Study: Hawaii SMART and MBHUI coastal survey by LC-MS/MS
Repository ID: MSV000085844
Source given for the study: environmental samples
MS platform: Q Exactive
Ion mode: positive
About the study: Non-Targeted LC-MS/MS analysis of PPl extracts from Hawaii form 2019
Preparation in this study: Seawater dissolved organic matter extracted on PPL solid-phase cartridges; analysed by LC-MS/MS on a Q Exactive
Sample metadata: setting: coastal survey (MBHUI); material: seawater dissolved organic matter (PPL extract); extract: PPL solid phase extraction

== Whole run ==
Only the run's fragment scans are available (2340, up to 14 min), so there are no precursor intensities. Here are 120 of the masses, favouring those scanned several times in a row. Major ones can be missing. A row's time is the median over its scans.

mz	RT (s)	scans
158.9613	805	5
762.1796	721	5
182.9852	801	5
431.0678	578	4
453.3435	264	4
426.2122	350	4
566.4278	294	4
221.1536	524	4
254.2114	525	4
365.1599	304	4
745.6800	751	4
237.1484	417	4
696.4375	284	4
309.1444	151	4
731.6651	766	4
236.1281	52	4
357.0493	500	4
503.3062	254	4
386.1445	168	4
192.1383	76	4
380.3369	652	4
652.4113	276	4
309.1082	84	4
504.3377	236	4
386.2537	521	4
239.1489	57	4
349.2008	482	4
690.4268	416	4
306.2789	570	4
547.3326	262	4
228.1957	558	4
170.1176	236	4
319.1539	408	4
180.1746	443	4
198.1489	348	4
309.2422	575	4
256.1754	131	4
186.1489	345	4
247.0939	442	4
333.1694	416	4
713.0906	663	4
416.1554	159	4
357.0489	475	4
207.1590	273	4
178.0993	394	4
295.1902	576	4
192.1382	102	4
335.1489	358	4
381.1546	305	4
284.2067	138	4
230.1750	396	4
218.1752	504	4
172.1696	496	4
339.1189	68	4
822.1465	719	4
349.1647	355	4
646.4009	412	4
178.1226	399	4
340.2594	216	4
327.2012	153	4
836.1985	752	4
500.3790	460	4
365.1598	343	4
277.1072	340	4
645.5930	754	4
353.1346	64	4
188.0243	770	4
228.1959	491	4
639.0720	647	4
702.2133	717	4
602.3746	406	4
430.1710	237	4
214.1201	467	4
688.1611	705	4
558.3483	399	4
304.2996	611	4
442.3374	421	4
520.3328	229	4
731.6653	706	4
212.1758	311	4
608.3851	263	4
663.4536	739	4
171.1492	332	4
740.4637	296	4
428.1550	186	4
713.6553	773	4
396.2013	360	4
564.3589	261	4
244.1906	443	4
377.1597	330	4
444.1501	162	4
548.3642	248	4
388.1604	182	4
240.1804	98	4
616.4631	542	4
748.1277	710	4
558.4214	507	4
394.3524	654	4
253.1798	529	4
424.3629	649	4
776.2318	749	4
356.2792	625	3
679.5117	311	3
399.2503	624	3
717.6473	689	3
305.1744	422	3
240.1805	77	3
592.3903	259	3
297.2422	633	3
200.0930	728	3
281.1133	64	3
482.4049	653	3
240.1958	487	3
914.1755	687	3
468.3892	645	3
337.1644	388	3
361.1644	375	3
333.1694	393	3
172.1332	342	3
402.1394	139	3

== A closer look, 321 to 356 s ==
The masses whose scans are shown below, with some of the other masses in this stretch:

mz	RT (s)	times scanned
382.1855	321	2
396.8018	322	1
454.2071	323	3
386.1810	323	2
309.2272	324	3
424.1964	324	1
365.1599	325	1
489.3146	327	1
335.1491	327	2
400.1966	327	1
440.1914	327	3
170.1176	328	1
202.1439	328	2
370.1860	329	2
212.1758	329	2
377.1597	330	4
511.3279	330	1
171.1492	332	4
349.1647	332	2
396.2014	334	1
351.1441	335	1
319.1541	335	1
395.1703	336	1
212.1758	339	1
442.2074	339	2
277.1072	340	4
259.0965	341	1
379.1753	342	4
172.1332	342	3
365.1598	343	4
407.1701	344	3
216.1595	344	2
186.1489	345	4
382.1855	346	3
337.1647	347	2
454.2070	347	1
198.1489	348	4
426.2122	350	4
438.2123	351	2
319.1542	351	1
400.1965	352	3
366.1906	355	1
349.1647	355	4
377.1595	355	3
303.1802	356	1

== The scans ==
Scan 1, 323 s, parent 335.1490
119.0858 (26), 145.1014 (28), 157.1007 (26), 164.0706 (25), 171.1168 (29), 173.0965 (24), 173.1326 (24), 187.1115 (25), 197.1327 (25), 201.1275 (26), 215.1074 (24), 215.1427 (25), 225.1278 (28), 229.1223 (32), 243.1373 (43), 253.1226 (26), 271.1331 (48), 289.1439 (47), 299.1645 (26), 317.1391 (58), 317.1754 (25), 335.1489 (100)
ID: Composition C18H23O6+; not identified further.
Assigned peaks:
- m/z 335.1489 C18H23O6+ precursor
- m/z 317.1391 C18H21O5+ (H2O lost)
- m/z 289.1439 C17H21O4+ (CH2O2 lost)
- m/z 271.1331 C17H19O3+ (CH2O2 + H2O lost)
- m/z 253.1226 C17H17O2+
- m/z 229.1223 C15H17O2+ (C3H6O4 lost)
- m/z 225.1278 C16H17O+ (C2H6O5 lost)
- m/z 215.1427 C15H19O+ (C3H4O5 lost)
- m/z 215.1074 C14H15O2+ (C4H8O4 lost)
- m/z 201.1275 C14H17O+ (C4H6O5 lost)
- m/z 197.1327 C15H17+ (C3H6O6 lost)
- m/z 187.1115 C13H15O+ (C5H8O5 lost)
- m/z 173.1326 C13H17+ (C5H6O6 lost)
- m/z 173.0965 C12H13O+ (C6H10O5 lost)
- m/z 171.1168 C13H15+ (C5H8O6 lost)
- m/z 157.1007 C12H13+ (C6H10O6 lost)
- m/z 145.1014 C11H13+ (C7H10O6 lost)
- m/z 119.0858 C9H11+

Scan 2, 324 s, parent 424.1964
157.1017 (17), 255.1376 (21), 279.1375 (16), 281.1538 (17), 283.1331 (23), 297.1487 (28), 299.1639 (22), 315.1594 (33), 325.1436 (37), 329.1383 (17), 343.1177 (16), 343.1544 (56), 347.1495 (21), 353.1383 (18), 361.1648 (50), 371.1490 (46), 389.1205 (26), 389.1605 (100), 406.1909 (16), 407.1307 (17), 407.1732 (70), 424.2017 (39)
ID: Ion C21H30NO8+, likely [M+NH4]+ of C21H26O8; structure open.
Assigned peaks:
- m/z 424.2017 C21H30NO8+ precursor
- m/z 389.1605 C21H25O7+ (H2O + NH3 lost)
- m/z 371.1490 C21H23O6+ (2 H2O + NH3 lost)
- m/z 361.1648 C20H25O6+ (CH5NO2 lost)
- m/z 353.1383 C21H21O5+
- m/z 347.1495 C19H23O6+ (C2H7NO2 lost)
- m/z 343.1544 C20H23O5+
- m/z 343.1177 C19H19O6+
- m/z 329.1383 C19H21O5+
- m/z 325.1436 C20H21O4+
- m/z 315.1594 C19H23O4+ (C2H7NO4 lost)
- m/z 297.1487 C19H21O3+
- m/z 283.1331 C18H19O3+
- m/z 281.1538 C19H21O2+
- m/z 255.1376 C17H19O2+ (C4H11NO6 lost)
- m/z 157.1017 C12H13+

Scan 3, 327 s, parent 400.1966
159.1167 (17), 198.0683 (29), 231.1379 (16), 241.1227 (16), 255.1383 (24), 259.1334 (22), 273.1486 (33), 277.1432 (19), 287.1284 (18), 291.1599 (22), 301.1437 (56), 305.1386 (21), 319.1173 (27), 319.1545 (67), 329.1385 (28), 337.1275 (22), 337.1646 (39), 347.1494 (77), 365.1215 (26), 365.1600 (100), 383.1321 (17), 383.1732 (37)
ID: Ion C19H30NO8+, likely [M+NH4]+ of C19H26O8; structure open.
Assigned peaks:
- m/z 365.1600 C19H25O7+ (H2O + NH3 lost)
- m/z 347.1494 C19H23O6+ (2 H2O + NH3 lost)
- m/z 337.1646 C18H25O6+ (CH5NO2 lost)
- m/z 329.1385 C19H21O5+
- m/z 319.1545 C18H23O5+
- m/z 305.1386 C17H21O5+
- m/z 301.1437 C18H21O4+
- m/z 291.1599 C17H23O4+ (C2H7NO4 lost)
- m/z 287.1284 C17H19O4+
- m/z 277.1432 C16H21O4+ (C3H9NO4 lost)
- m/z 273.1486 C17H21O3+
- m/z 259.1334 C16H19O3+
- m/z 255.1383 C17H19O2+
- m/z 241.1227 C16H17O2+
- m/z 231.1379 C15H19O2+ (C4H11NO6 lost)
- m/z 198.0683 C13H10O2+•
- m/z 159.1167 C12H15+

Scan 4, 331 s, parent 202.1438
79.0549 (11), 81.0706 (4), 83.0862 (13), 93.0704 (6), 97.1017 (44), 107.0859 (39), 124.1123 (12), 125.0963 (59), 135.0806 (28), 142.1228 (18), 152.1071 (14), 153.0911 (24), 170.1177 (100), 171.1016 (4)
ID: Composition C10H20NO3+; not identified further. Likely class: Fatty Acyls.
Assigned peaks:
- m/z 171.1016 C9H15O3+ (CH5N lost)
- m/z 170.1177 C9H16NO2+ (CH4O lost)
- m/z 153.0911 C9H13O2+
- m/z 152.1071 C9H14NO+
- m/z 142.1228 C8H16NO+ (C2H4O2 lost)
- m/z 135.0806 C9H11O+
- m/z 125.0963 C8H13O+ (C2H7NO2 lost)
- m/z 124.1123 C8H14N+ (C2H6O3 lost)
- m/z 107.0859 C8H11+
- m/z 97.1017 C7H13+ (C3H7NO3 lost)
- m/z 93.0704 C7H9+
- m/z 83.0862 C6H11+ (C4H9NO3 lost)
- m/z 79.0549 C6H7+

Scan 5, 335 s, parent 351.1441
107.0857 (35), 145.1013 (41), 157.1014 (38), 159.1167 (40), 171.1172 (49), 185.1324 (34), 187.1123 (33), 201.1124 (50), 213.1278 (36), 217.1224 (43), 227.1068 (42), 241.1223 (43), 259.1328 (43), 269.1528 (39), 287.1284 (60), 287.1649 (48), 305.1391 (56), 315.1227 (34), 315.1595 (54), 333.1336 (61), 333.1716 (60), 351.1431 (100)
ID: Composition C18H23O7+; not identified further.
Assigned peaks:
- m/z 351.1431 C18H23O7+ precursor
- m/z 333.1336 C18H21O6+ (H2O lost)
- m/z 315.1227 C18H19O5+ (2 H2O lost)
- m/z 305.1391 C17H21O5+ (CH2O2 lost)
- m/z 287.1284 C17H19O4+ (CH2O2 + H2O lost)
- m/z 259.1328 C16H19O3+ (C2H4O4 lost)
- m/z 241.1223 C16H17O2+ (C2H6O5 lost)
- m/z 227.1068 C15H15O2+ (C3H8O5 lost)
- m/z 217.1224 C14H17O2+ (C4H6O5 lost)
- m/z 213.1278 C15H17O+ (C3H6O6 lost)
- m/z 201.1124 C10H17O4+ (C8H6O3 lost)
- m/z 187.1123 C13H15O+ (C5H8O6 lost)
- m/z 185.1324 C14H17+ (C4H6O7 lost)
- m/z 171.1172 C13H15+ (C5H8O7 lost)
- m/z 159.1167 C12H15+ (C6H8O7 lost)
- m/z 157.1014 C12H13+ (C6H10O7 lost)
- m/z 145.1013 C11H13+
- m/z 107.0857 C8H11+

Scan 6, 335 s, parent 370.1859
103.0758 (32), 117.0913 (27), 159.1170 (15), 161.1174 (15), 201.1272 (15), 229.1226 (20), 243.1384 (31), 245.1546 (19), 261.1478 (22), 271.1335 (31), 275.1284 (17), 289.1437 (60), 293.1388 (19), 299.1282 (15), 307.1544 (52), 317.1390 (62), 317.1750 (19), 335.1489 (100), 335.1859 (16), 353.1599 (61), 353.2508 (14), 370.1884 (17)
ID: Ion C18H28NO7+, likely [M+NH4]+ of C18H24O7; structure open.
Assigned peaks:
- m/z 370.1884 C18H28NO7+ precursor
- m/z 353.1599 C18H25O7+ (NH3 lost)
- m/z 335.1489 C18H23O6+ (H2O + NH3 lost)
- m/z 317.1390 C18H21O5+ (2 H2O + NH3 lost)
- m/z 307.1544 C17H23O5+ (CH5NO2 lost)
- m/z 299.1282 C18H19O4+
- m/z 293.1388 C16H21O5+ (C2H7NO2 lost)
- m/z 289.1437 C17H21O4+
- m/z 275.1284 C16H19O4+
- m/z 271.1335 C17H19O3+
- m/z 245.1546 C16H21O2+ (C2H7NO5 lost)
- m/z 243.1384 C16H19O2+
- m/z 229.1226 C15H17O2+
- m/z 201.1272 C14H17O+ (C4H11NO6 lost)
- m/z 161.1174 C8H17O3+
- m/z 159.1170 C12H15+
- m/z 117.0913 C6H13O2+
- m/z 103.0758 C5H11O2+

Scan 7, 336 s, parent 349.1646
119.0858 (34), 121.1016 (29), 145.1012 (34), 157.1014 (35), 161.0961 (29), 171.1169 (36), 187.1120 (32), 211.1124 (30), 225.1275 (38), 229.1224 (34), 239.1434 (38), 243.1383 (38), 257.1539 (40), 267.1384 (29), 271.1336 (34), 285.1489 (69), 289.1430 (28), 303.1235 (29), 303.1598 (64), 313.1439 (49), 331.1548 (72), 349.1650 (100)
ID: Composition C19H25O6+; not identified further.
Assigned peaks:
- m/z 349.1650 C19H25O6+ precursor
- m/z 331.1548 C19H23O5+ (H2O lost)
- m/z 313.1439 C19H21O4+ (2 H2O lost)
- m/z 303.1598 C18H23O4+ (CH2O2 lost)
- m/z 303.1235 C17H19O5+ (C2H6O lost)
- m/z 285.1489 C18H21O3+ (CH2O2 + H2O lost)
- m/z 271.1336 C17H19O3+ (C2H6O3 lost)
- m/z 267.1384 C18H19O2+
- m/z 257.1539 C17H21O2+ (C2H4O4 lost)
- m/z 243.1383 C16H19O2+ (C3H6O4 lost)
- m/z 239.1434 C17H19O+ (C2H6O5 lost)
- m/z 229.1224 C15H17O2+ (C4H8O4 lost)
- m/z 225.1275 C16H17O+ (C3H8O5 lost)
- m/z 211.1124 C15H15O+ (C4H10O5 lost)
- m/z 187.1120 C13H15O+ (C6H10O5 lost)
- m/z 171.1169 C13H15+ (C6H10O6 lost)
- m/z 161.0961 C11H13O+ (C8H12O5 lost)
- m/z 157.1014 C12H13+ (C7H12O6 lost)
- m/z 145.1012 C11H13+
- m/z 121.1016 C9H13+
- m/z 119.0858 C9H11+

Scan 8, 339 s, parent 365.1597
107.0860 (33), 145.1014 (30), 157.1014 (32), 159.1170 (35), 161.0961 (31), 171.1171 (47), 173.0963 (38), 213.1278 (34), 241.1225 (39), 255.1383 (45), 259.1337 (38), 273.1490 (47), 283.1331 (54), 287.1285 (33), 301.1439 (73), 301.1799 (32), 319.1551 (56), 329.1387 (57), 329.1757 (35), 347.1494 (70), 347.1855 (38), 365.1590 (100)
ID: Composition C19H25O7+; not identified further.
Assigned peaks:
- m/z 365.1590 C19H25O7+ precursor
- m/z 347.1494 C19H23O6+ (H2O lost)
- m/z 329.1387 C19H21O5+ (2 H2O lost)
- m/z 319.1551 C18H23O5+ (CH2O2 lost)
- m/z 301.1439 C18H21O4+ (CH2O2 + H2O lost)
- m/z 287.1285 C17H19O4+ (C2H6O3 lost)
- m/z 283.1331 C18H19O3+
- m/z 273.1490 C17H21O3+ (C2H4O4 lost)
- m/z 259.1337 C16H19O3+ (C3H6O4 lost)
- m/z 255.1383 C17H19O2+ (C2H6O5 lost)
- m/z 241.1225 C16H17O2+ (C3H8O5 lost)
- m/z 213.1278 C15H17O+ (C4H8O6 lost)
- m/z 173.0963 C12H13O+ (C7H12O6 lost)
- m/z 171.1171 C13H15+ (C6H10O7 lost)
- m/z 161.0961 C11H13O+
- m/z 159.1170 C12H15+
- m/z 157.1014 C12H13+
- m/z 145.1014 C11H13+
- m/z 107.0860 C8H11+

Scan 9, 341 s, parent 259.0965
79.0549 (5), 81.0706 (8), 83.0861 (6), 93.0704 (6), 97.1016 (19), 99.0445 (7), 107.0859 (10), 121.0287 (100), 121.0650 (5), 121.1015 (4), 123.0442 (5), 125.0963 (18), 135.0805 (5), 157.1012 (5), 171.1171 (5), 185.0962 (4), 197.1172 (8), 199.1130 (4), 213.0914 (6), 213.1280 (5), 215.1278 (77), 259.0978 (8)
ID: Composition C15H15O4+; not identified further.

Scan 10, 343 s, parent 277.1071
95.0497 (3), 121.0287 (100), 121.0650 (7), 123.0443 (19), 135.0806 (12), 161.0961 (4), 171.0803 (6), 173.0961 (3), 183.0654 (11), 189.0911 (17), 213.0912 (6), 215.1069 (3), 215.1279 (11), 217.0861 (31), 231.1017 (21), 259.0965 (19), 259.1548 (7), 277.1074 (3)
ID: Composition C15H17O5+; not identified further.
Assigned peaks:
- m/z 277.1074 C15H17O5+ precursor
- m/z 259.0965 C15H15O4+ (H2O lost)
- m/z 231.1017 C14H15O3+ (CH2O2 lost)
- m/z 217.0861 C13H13O3+ (C2H4O2 lost)
- m/z 213.0912 C14H13O2+ (CH2O2 + H2O lost)
- m/z 189.0911 C12H13O2+ (C3H4O3 lost)
- m/z 183.0654 C9H11O4+ (C6H6O lost)
- m/z 171.0803 C12H11O+ (C3H6O4 lost)
- m/z 161.0961 C11H13O+ (C4H4O4 lost)
- m/z 135.0806 C9H11O+ (C6H6O4 lost)
- m/z 123.0443 C7H7O2+ (C8H10O3 lost)
- m/z 121.0650 C8H9O+ (C7H8O4 lost)
- m/z 121.0287 C7H5O2+ (C8H12O3 lost)

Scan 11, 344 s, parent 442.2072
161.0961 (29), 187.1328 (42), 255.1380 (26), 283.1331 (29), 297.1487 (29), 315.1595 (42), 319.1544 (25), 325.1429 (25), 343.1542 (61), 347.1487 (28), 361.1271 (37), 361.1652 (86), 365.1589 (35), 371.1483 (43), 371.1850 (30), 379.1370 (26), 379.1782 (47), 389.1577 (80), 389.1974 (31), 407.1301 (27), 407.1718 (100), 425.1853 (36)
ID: Ion C21H32NO9+, likely [M+NH4]+ of C21H28O9; structure open.
Assigned peaks:
- m/z 407.1718 C21H27O8+ (H2O + NH3 lost)
- m/z 361.1652 C20H25O6+
- m/z 343.1542 C20H23O5+
- m/z 319.1544 C18H23O5+ (C3H9NO4 lost)
- m/z 315.1595 C19H23O4+
- m/z 297.1487 C19H21O3+
- m/z 283.1331 C18H19O3+
- m/z 187.1328 C10H19O3+
- m/z 161.0961 C11H13O+

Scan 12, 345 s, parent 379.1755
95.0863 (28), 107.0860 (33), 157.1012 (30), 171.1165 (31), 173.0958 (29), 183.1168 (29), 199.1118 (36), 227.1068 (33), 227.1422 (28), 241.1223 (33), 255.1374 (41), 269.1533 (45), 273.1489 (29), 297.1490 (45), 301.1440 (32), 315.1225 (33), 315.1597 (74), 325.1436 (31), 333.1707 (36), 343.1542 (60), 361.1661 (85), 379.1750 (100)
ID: Composition C20H27O7+; not identified further.
Assigned peaks:
- m/z 379.1750 C20H27O7+ precursor
- m/z 361.1661 C20H25O6+ (H2O lost)
- m/z 343.1542 C20H23O5+ (2 H2O lost)
- m/z 333.1707 C19H25O5+ (CH2O2 lost)
- m/z 325.1436 C20H21O4+ (3 H2O lost)
- m/z 315.1597 C19H23O4+ (CH2O2 + H2O lost)
- m/z 315.1225 C18H19O5+
- m/z 301.1440 C18H21O4+ (C2H6O3 lost)
- m/z 297.1490 C19H21O3+
- m/z 273.1489 C17H21O3+ (C3H6O4 lost)
- m/z 241.1223 C16H17O2+ (C4H10O5 lost)
- m/z 227.1068 C15H15O2+ (C5H12O5 lost)
- m/z 199.1118 C14H15O+ (C6H12O6 lost)
- m/z 183.1168 C14H15+ (C6H12O7 lost)
- m/z 173.0958 C12H13O+
- m/z 171.1165 C13H15+
- m/z 157.1012 C12H13+
- m/z 107.0860 C8H11+
- m/z 95.0863 C7H11+

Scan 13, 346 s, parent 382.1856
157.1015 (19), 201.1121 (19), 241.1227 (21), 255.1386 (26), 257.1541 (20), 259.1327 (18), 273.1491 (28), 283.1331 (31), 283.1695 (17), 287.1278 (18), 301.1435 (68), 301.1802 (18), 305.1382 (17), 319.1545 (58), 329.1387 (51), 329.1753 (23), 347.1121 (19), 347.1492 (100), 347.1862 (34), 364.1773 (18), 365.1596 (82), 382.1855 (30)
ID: Composition C19H28NO7+; not identified further.
Assigned peaks:
- m/z 382.1855 C19H28NO7+ precursor
- m/z 365.1596 C19H25O7+ (NH3 lost)
- m/z 364.1773 C19H26NO6+ (H2O lost)
- m/z 347.1492 C19H23O6+ (H2O + NH3 lost)
- m/z 329.1387 C19H21O5+ (2 H2O + NH3 lost)
- m/z 319.1545 C18H23O5+ (CH5NO2 lost)
- m/z 305.1382 C17H21O5+ (C2H7NO2 lost)
- m/z 301.1435 C18H21O4+
- m/z 287.1278 C17H19O4+
- m/z 283.1331 C18H19O3+
- m/z 273.1491 C17H21O3+ (C2H7NO4 lost)
- m/z 259.1327 C16H19O3+ (C3H9NO4 lost)
- m/z 257.1541 C17H21O2+ (C2H7NO5 lost)
- m/z 255.1386 C17H19O2+
- m/z 241.1227 C16H17O2+
- m/z 201.1121 C10H17O4+ (C9H11NO3 lost)
- m/z 157.1015 C12H13+

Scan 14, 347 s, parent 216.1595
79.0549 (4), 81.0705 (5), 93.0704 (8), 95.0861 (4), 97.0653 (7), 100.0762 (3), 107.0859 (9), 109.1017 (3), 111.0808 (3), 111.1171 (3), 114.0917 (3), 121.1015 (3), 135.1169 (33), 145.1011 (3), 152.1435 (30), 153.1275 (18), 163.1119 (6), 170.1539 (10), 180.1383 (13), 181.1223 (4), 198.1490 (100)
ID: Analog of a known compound (CCCC(C)CC(CN)CC(=O)O); mass difference +27.9949, +CO. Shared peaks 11, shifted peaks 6. Ion C11H22NO3+, neutral C11H21NO3. The link is tentative.
Assigned peaks:
- m/z 198.1490 C11H20NO2+ (H2O lost)
- m/z 181.1223 C11H17O2+ (H2O + NH3 lost)
- m/z 180.1383 C11H18NO+ (2 H2O lost)
- m/z 170.1539 C10H20NO+ (CH2O2 lost)
- m/z 163.1119 C11H15O+ (2 H2O + NH3 lost)
- m/z 153.1275 C10H17O+ (CH5NO2 lost)
- m/z 152.1435 C10H18N+ (CH2O2 + H2O lost)
- m/z 135.1169 C10H15+
- m/z 111.1171 C8H15+ (C3H7NO3 lost)
- m/z 111.0808 C7H11O+ (C4H11NO2 lost)
- m/z 109.1017 C8H13+ (C3H9NO3 lost)
- m/z 107.0859 C8H11+
- m/z 100.0762 C5H10NO+ (C6H12O2 lost)
- m/z 97.0653 C6H9O+ (C5H13NO2 lost)
- m/z 95.0861 C7H11+ (C4H11NO3 lost)
- m/z 93.0704 C7H9+
- m/z 81.0705 C6H9+ (C5H13NO3 lost)
- m/z 79.0549 C6H7+

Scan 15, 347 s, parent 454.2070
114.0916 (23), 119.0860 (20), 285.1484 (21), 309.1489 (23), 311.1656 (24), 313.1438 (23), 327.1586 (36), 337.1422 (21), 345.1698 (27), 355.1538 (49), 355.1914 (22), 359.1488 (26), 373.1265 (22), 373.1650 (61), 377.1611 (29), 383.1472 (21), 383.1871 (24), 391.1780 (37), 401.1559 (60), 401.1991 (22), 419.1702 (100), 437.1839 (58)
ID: Composition C22H32NO9+; not identified further.
Assigned peaks:
- m/z 419.1702 C22H27O8+ (H2O + NH3 lost)
- m/z 377.1611 C20H25O7+ (C2H7NO2 lost)
- m/z 373.1650 C21H25O6+
- m/z 359.1488 C20H23O6+
- m/z 355.1538 C21H23O5+
- m/z 345.1698 C20H25O5+ (C2H7NO4 lost)
- m/z 313.1438 C19H21O4+
- m/z 311.1656 C20H23O3+
- m/z 309.1489 C20H21O3+
- m/z 285.1484 C18H21O3+ (C4H11NO6 lost)
- m/z 119.0860 C9H11+

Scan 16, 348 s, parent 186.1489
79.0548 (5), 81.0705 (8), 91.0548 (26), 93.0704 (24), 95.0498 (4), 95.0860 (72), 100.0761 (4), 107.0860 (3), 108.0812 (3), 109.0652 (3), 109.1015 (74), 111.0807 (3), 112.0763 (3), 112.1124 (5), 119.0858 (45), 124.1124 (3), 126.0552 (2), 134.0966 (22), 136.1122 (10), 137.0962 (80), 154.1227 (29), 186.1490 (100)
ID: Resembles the [M+H]+ spectrum of gabapentin (NCC1(CC(=O)O)CCCCC1, m/z 172.1332); the precursor differs by +CH2. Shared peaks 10, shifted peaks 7. Likely C10H19NO2, observed as [M+H]+. Treat the relationship as a lead only.
Assigned peaks:
- m/z 186.1490 C10H20NO2+ precursor
- m/z 154.1227 C9H16NO+ (CH4O lost)
- m/z 137.0962 C9H13O+
- m/z 136.1122 C9H14N+
- m/z 124.1124 C8H14N+ (C2H6O2 lost)
- m/z 119.0858 C9H11+
- m/z 112.1124 C7H14N+ (C3H6O2 lost)
- m/z 109.1015 C8H13+ (C2H7NO2 lost)
- m/z 107.0860 C8H11+
- m/z 95.0860 C7H11+ (C3H9NO2 lost)
- m/z 93.0704 C7H9+
- m/z 91.0548 C7H7+
- m/z 81.0705 C6H9+ (C4H11NO2 lost)
- m/z 79.0548 C6H7+

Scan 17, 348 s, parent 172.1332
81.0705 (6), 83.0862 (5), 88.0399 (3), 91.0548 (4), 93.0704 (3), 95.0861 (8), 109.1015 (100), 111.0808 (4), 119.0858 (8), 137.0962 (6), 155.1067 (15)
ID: Composition C9H18NO2+; not identified further.
Assigned peaks:
- m/z 155.1067 C9H15O2+ (NH3 lost)
- m/z 137.0962 C9H13O+ (H2O + NH3 lost)
- m/z 119.0858 C9H11+ (2 H2O + NH3 lost)
- m/z 111.0808 C7H11O+ (C2H7NO lost)
- m/z 109.1015 C8H13+ (CH5NO2 lost)
- m/z 95.0861 C7H11+ (C2H7NO2 lost)
- m/z 83.0862 C6H11+ (C3H7NO2 lost)
- m/z 81.0705 C6H9+ (C3H9NO2 lost)

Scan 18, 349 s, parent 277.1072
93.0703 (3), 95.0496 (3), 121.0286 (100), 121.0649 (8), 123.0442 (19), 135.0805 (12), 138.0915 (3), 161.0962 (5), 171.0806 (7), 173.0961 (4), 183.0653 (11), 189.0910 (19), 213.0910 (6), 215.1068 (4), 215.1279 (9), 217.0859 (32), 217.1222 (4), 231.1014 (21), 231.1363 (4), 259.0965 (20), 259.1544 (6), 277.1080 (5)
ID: Ion C15H17O5+, likely [M+H]+ of C15H16O5; structure open.
Assigned peaks:
- m/z 277.1080 C15H17O5+ precursor
- m/z 259.0965 C15H15O4+ (H2O lost)
- m/z 231.1014 C14H15O3+ (CH2O2 lost)
- m/z 217.0859 C13H13O3+ (C2H4O2 lost)
- m/z 215.1068 C14H15O2+ (CH2O3 lost)
- m/z 213.0910 C14H13O2+ (CH2O2 + H2O lost)
- m/z 189.0910 C12H13O2+ (C3H4O3 lost)
- m/z 183.0653 C9H11O4+ (C6H6O lost)
- m/z 171.0806 C12H11O+ (C3H6O4 lost)
- m/z 161.0962 C11H13O+ (C4H4O4 lost)
- m/z 135.0805 C9H11O+ (C6H6O4 lost)
- m/z 123.0442 C7H7O2+ (C8H10O3 lost)
- m/z 121.0649 C8H9O+ (C7H8O4 lost)
- m/z 121.0286 C7H5O2+ (C8H12O3 lost)

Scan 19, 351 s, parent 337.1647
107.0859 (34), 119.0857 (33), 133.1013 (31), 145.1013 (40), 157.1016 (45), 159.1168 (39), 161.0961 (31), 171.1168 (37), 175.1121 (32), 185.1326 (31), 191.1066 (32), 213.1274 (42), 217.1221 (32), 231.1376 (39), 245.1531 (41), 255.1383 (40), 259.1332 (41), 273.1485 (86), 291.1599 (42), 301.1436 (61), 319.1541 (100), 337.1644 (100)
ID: Composition C18H25O6+; not identified further.
Assigned peaks:
- m/z 337.1644 C18H25O6+ precursor
- m/z 319.1541 C18H23O5+ (H2O lost)
- m/z 301.1436 C18H21O4+ (2 H2O lost)
- m/z 291.1599 C17H23O4+ (CH2O2 lost)
- m/z 273.1485 C17H21O3+ (CH2O2 + H2O lost)
- m/z 259.1332 C16H19O3+ (C2H6O3 lost)
- m/z 255.1383 C17H19O2+
- m/z 231.1376 C15H19O2+ (C3H6O4 lost)
- m/z 217.1221 C14H17O2+ (C4H8O4 lost)
- m/z 213.1274 C15H17O+ (C3H8O5 lost)
- m/z 191.1066 C12H15O2+ (C6H10O4 lost)
- m/z 185.1326 C14H17+ (C4H8O6 lost)
- m/z 175.1121 C12H15O+ (C6H10O5 lost)
- m/z 171.1168 C13H15+ (C5H10O6 lost)
- m/z 161.0961 C11H13O+ (C7H12O5 lost)
- m/z 159.1168 C12H15+ (C6H10O6 lost)
- m/z 157.1016 C12H13+ (C6H12O6 lost)
- m/z 145.1013 C11H13+ (C7H12O6 lost)
- m/z 133.1013 C10H13+
- m/z 119.0857 C9H11+
- m/z 107.0859 C8H11+

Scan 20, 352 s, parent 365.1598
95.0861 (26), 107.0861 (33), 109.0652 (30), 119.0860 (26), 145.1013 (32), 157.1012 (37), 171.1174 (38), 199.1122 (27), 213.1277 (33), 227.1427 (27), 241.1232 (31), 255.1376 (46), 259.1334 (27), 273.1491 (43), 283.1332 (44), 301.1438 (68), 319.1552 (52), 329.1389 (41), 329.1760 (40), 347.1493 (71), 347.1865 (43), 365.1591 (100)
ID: Composition C19H25O7+; not identified further.
Assigned peaks:
- m/z 365.1591 C19H25O7+ precursor
- m/z 347.1493 C19H23O6+ (H2O lost)
- m/z 329.1389 C19H21O5+ (2 H2O lost)
- m/z 319.1552 C18H23O5+ (CH2O2 lost)
- m/z 301.1438 C18H21O4+ (CH2O2 + H2O lost)
- m/z 283.1332 C18H19O3+
- m/z 273.1491 C17H21O3+ (C2H4O4 lost)
- m/z 259.1334 C16H19O3+ (C3H6O4 lost)
- m/z 255.1376 C17H19O2+ (C2H6O5 lost)
- m/z 241.1232 C16H17O2+ (C3H8O5 lost)
- m/z 227.1427 C16H19O+ (C3H6O6 lost)
- m/z 213.1277 C15H17O+ (C4H8O6 lost)
- m/z 199.1122 C14H15O+ (C5H10O6 lost)
- m/z 171.1174 C13H15+ (C6H10O7 lost)
- m/z 157.1012 C12H13+
- m/z 145.1013 C11H13+
- m/z 119.0860 C9H11+
- m/z 109.0652 C7H9O+
- m/z 107.0861 C8H11+
- m/z 95.0861 C7H11+

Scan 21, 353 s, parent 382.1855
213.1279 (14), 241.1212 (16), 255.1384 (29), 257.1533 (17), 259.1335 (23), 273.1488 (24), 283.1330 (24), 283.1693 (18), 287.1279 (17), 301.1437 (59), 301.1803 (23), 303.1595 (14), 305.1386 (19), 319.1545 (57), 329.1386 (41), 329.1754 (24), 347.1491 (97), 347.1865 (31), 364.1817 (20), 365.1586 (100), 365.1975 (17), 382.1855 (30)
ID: Ion C19H28NO7+, likely [M+NH4]+ of C19H24O7; structure open.
Assigned peaks:
- m/z 382.1855 C19H28NO7+ precursor
- m/z 347.1491 C19H23O6+ (H2O + NH3 lost)
- m/z 329.1386 C19H21O5+ (2 H2O + NH3 lost)
- m/z 319.1545 C18H23O5+ (CH5NO2 lost)
- m/z 305.1386 C17H21O5+ (C2H7NO2 lost)
- m/z 303.1595 C18H23O4+ (CH5NO3 lost)
- m/z 301.1437 C18H21O4+
- m/z 287.1279 C17H19O4+
- m/z 283.1330 C18H19O3+
- m/z 273.1488 C17H21O3+ (C2H7NO4 lost)
- m/z 259.1335 C16H19O3+ (C3H9NO4 lost)
- m/z 257.1533 C17H21O2+ (C2H7NO5 lost)
- m/z 255.1384 C17H19O2+
- m/z 213.1279 C15H17O+ (C4H11NO6 lost)

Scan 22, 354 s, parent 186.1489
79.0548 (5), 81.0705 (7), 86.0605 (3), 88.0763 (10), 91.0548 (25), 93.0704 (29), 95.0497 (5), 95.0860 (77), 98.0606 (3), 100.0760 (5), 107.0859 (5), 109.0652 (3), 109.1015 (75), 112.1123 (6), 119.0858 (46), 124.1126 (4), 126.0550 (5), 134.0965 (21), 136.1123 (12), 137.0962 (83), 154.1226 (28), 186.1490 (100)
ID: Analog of gabapentin (NCC1(CC(=O)O)CCCCC1); mass difference +14.0157, +CH2. 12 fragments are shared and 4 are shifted. Formula C10H19NO2, [M+H]+. The formula is firmer than the structure.
Assigned peaks:
- m/z 186.1490 C10H20NO2+ precursor
- m/z 154.1226 C9H16NO+ (CH4O lost)
- m/z 137.0962 C9H13O+
- m/z 136.1123 C9H14N+
- m/z 124.1126 C8H14N+ (C2H6O2 lost)
- m/z 119.0858 C9H11+
- m/z 112.1123 C7H14N+ (C3H6O2 lost)
- m/z 109.1015 C8H13+ (C2H7NO2 lost)
- m/z 107.0859 C8H11+
- m/z 95.0860 C7H11+ (C3H9NO2 lost)
- m/z 93.0704 C7H9+
- m/z 91.0548 C7H7+
- m/z 81.0705 C6H9+ (C4H11NO2 lost)
- m/z 79.0548 C6H7+

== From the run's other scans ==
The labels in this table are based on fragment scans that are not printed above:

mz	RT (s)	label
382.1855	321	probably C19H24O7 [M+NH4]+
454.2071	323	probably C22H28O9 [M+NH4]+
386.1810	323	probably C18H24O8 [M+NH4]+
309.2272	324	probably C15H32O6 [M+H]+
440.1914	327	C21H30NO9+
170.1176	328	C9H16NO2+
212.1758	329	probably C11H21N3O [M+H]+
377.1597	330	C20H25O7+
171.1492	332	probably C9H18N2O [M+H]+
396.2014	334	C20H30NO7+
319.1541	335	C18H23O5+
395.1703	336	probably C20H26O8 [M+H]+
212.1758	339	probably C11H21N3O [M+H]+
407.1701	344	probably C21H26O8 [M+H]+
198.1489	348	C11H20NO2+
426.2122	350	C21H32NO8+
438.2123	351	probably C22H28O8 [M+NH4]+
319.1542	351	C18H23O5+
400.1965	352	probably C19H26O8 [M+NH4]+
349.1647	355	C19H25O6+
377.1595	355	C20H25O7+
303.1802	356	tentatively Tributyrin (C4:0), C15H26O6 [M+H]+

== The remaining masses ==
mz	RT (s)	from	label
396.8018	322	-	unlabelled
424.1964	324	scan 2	probably C21H26O8 [M+NH4]+
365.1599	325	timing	probably [M+H-H2O]+ of the molecule that gives 400.1966 (C19H26O8)
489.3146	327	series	probably a PEG-type polymer or detergent, one of a series with steps of C2H4O
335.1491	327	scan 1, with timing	probably [M+H-H2O]+ of the molecule that gives 370.1860 (C18H24O7)
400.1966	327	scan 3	probably C19H26O8 [M+NH4]+
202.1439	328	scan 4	C10H20NO3+
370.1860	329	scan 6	probably C18H24O7 [M+NH4]+
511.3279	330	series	probably a PEG-type polymer or detergent, one of a series with steps of C2H4O
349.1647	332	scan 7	C19H25O6+
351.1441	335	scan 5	C18H23O7+
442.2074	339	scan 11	probably C21H28O9 [M+NH4]+
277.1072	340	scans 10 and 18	probably C15H16O5 [M+H]+
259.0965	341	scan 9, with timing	probably [M+H-H2O]+ of the molecule that gives 277.1072 (C15H16O5)
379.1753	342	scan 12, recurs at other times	C20H27O7+ (perhaps background, or a peak's tail)
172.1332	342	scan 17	C9H18NO2+
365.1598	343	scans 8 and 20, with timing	probably [M+H]+ of the molecule that gives 382.1855 (C19H24O7)
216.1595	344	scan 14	C11H22NO3+
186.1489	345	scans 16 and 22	probably C10H19NO2 [M+H]+
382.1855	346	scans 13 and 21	probably C19H24O7 [M+NH4]+
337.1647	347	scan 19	C18H25O6+
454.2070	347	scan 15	C22H32NO9+
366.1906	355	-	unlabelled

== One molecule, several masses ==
- At 327 s, 2 masses probably come from one molecule, C19H26O8: 400.1966 [M+NH4]+ and 365.1599 [M+H-H2O]+.
- At 329 s, 2 masses probably come from one molecule, C18H24O7: 370.1860 [M+NH4]+ and 335.1491 [M+H-H2O]+.
- At 340 s, 2 masses probably come from one molecule, C15H16O5: 277.1072 [M+H]+ and 259.0965 [M+H-H2O]+.
- At 346 s, 2 masses probably come from one molecule, C19H24O7: 382.1855 [M+NH4]+ and 365.1598 [M+H]+.